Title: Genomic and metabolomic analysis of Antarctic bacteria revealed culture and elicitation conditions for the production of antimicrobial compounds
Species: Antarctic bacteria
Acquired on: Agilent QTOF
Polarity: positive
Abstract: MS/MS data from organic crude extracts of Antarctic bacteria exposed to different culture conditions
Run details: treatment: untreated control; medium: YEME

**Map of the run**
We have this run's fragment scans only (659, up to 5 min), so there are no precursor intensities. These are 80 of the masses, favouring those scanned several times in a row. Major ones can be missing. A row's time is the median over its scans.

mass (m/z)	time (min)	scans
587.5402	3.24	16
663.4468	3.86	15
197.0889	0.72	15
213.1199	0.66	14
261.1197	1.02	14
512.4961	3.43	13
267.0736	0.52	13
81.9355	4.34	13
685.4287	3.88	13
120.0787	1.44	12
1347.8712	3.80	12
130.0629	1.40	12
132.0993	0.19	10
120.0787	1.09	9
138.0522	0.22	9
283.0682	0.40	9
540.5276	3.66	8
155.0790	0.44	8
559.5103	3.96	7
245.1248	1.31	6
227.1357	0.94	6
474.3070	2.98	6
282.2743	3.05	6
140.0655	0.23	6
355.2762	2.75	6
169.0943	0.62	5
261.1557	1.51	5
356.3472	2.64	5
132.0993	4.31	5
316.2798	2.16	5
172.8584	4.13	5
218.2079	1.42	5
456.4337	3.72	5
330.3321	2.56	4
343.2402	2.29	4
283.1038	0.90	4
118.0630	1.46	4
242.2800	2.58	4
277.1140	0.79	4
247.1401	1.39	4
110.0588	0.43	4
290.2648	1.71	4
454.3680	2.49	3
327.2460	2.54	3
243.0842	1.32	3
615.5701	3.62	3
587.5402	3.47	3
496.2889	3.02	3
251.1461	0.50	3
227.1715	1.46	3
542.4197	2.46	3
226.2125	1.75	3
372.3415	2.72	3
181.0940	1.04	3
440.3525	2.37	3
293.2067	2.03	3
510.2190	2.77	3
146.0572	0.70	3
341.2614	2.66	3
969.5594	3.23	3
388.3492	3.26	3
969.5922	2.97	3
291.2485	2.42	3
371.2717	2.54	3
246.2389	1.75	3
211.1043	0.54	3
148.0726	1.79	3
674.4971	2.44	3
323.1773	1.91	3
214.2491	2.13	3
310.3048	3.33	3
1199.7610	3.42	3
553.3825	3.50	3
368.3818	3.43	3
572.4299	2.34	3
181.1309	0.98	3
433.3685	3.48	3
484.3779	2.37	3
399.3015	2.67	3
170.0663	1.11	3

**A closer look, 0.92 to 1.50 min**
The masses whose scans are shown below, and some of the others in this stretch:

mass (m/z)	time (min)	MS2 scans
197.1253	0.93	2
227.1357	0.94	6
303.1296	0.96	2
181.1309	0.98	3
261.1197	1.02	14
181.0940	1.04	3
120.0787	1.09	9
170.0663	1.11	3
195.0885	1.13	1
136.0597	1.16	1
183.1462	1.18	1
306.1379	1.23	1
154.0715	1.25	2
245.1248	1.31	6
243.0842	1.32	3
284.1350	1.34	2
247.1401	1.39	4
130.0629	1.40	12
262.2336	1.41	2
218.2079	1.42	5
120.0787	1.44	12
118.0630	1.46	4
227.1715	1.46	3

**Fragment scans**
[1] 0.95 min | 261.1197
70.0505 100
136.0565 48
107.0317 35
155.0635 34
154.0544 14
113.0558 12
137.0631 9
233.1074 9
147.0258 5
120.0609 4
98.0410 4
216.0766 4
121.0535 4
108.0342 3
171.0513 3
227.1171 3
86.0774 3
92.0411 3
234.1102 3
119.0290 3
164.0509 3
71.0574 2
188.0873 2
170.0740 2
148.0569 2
Composition C14H17N2O3+; not identified further. A better scan would help confirm this. Some main peaks are unassigned, so the spectrum may be mixed.

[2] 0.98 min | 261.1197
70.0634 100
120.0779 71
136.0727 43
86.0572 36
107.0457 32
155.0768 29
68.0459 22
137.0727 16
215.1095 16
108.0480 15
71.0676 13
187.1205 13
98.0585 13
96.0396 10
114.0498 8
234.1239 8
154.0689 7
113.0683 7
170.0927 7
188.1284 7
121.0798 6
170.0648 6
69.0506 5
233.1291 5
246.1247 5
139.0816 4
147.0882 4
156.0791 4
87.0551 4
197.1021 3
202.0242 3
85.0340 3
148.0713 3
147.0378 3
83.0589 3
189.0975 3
Ion C14H17N2O3+, likely [M+H]+ of C14H16N2O3; structure open. A better scan would help confirm this.
Assigned peaks: 70.0634: C4H8N+ loss of C10H9NO3; 98.0585: C5H8NO+ loss of C9H9NO2; 107.0457: C2H7N2O3+ loss of C12H10; 187.1205: C12H15N2+ loss of C2H2O3; 233.1291: C13H17N2O2+ loss of CO
Candidates for C14H16N2O3 [M+H]+, with the chance of each: 0.29 cyclo(-L-Phe-D-6-Hyp), O=C1C(Cc2ccccc2)N=C(O)C2(O)CCCN12; 0.05 cyclo(Phe-4-Hyp), O=C1C(Cc2ccccc2)N=C(O)C2CC(O)CN12; 0.66 something else

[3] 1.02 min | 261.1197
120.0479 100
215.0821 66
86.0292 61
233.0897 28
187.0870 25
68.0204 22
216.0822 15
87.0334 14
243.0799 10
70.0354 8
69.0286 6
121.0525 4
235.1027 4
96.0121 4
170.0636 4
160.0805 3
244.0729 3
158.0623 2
Composition C14H17N2O3+; not identified further.

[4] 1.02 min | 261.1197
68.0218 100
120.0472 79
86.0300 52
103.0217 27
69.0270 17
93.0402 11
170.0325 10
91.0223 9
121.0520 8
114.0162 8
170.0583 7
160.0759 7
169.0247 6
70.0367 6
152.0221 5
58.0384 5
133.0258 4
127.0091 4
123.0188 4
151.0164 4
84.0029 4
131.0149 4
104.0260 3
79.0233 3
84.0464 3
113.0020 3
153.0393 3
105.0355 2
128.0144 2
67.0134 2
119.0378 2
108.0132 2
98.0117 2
Composition C14H17N2O3+; not identified further. A better scan would help confirm this. Some main peaks are unassigned, so the spectrum may be mixed.

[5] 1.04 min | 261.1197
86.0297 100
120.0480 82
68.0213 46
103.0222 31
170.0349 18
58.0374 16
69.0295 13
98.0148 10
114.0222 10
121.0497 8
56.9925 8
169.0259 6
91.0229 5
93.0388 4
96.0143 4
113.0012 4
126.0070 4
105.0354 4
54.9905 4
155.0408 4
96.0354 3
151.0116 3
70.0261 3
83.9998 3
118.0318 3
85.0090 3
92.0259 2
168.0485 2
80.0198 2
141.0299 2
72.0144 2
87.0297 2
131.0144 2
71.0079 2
Composition C14H17N2O3+; not identified further. A better scan would help confirm this. Some main peaks are unassigned, so the spectrum may be mixed.

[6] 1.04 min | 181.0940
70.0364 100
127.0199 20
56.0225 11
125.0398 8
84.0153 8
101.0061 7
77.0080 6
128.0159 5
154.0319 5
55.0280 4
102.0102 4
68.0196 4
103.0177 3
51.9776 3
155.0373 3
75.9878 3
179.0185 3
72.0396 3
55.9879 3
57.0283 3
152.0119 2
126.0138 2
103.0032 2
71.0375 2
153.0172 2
Ion formula probably C7H14N2NaO2+. This ion alone may not settle the call. Some main peaks are unassigned, so the spectrum may be mixed.

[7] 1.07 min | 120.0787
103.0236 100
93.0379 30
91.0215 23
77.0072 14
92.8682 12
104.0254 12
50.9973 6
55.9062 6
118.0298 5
Ion formula probably C8H10N+.

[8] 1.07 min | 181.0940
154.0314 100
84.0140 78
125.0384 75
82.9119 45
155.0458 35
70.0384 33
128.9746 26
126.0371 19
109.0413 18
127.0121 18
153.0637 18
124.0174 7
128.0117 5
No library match. Formula: undetermined. Mass differences fit C2H4 to 153.0637.

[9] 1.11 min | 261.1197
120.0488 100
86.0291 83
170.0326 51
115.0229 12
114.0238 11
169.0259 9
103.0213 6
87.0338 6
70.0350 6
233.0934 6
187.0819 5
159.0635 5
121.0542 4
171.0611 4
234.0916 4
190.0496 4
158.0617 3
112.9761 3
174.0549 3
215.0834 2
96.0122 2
Ion formula probably C14H17N2O3+. A better scan would help confirm this. Some main peaks are unassigned, so the spectrum may be mixed.

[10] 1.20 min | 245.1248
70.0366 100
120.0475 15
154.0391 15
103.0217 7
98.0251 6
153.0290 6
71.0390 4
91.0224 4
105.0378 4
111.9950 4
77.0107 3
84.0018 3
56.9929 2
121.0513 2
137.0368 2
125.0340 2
Ion formula probably C14H17N2O2+. A better scan would help confirm this. Some main peaks are unassigned, so the spectrum may be mixed.

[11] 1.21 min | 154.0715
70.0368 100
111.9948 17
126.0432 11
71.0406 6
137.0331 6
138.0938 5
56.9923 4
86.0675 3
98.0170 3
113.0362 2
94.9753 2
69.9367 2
Ion formula probably C5H8N5O+. A better scan would help confirm this.

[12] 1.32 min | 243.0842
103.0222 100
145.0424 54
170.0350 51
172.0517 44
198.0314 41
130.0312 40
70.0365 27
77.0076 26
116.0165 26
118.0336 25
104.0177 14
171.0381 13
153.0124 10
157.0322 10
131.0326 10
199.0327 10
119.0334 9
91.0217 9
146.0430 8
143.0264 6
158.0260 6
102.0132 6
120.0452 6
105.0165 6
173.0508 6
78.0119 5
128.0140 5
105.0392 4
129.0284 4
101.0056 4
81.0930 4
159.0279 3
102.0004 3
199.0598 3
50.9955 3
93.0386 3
Ion formula probably C12H11N4O2+. A better scan would help confirm this. Some main peaks are unassigned, so the spectrum may be mixed.

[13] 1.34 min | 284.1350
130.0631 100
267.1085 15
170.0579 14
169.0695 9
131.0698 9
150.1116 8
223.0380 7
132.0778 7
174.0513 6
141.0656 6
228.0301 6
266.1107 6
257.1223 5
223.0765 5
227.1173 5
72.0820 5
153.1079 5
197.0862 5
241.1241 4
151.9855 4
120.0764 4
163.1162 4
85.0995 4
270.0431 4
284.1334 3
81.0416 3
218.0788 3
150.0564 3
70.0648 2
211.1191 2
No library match. Formula: undetermined. Mass differences fit NH3 to 267.1085. Low-mass fragments fit 150.1116 C6H16NO3+.

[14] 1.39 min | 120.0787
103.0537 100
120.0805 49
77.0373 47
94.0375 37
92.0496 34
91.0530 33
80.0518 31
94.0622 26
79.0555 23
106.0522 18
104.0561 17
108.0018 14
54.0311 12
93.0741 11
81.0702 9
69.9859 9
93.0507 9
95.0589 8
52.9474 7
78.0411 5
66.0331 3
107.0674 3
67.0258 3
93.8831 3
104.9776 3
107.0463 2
Ion formula probably C6H11NNa+. This ion alone may not settle the call.

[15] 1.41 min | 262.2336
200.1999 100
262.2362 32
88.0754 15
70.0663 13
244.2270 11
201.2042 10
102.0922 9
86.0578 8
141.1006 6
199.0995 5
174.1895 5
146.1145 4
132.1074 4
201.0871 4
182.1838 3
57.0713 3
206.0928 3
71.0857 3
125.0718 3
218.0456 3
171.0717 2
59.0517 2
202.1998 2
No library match. Formula: undetermined.

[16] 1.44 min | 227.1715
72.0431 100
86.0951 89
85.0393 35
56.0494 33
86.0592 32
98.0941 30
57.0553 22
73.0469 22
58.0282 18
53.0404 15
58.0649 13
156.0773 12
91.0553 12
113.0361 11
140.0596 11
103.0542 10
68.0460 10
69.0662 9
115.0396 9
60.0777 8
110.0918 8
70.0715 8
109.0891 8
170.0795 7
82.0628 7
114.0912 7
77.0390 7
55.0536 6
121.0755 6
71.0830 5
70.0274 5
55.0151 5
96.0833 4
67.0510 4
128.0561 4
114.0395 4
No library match. Formula: undetermined. Low-mass fragments fit 86.0951 C5H12N+, 58.0649 C3H8N+. Commonly read as 86.0951 (leucine or isoleucine immonium), though other structures fit.

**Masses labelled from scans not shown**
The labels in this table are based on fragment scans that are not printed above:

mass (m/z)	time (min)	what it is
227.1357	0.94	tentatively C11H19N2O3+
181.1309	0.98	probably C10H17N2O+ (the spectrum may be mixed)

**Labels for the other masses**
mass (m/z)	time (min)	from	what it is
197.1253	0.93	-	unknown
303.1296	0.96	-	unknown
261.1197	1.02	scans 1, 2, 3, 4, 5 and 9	probably C14H16N2O3 [M+H]+
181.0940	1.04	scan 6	tentatively C7H14N2NaO2+ (the spectrum may be mixed)
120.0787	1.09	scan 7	tentatively C8H10N+
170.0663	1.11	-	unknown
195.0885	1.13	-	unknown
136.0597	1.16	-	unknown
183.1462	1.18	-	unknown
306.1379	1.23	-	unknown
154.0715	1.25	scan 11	tentatively C5H8N5O+
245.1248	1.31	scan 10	tentatively C14H17N2O2+ (the spectrum may be mixed)
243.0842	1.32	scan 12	tentatively C12H11N4O2+ (the spectrum may be mixed)
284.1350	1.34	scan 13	unknown
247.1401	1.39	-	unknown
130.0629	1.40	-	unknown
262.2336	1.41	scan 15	unknown
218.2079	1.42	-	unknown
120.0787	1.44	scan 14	tentatively C6H11NNa+
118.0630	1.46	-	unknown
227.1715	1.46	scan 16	unknown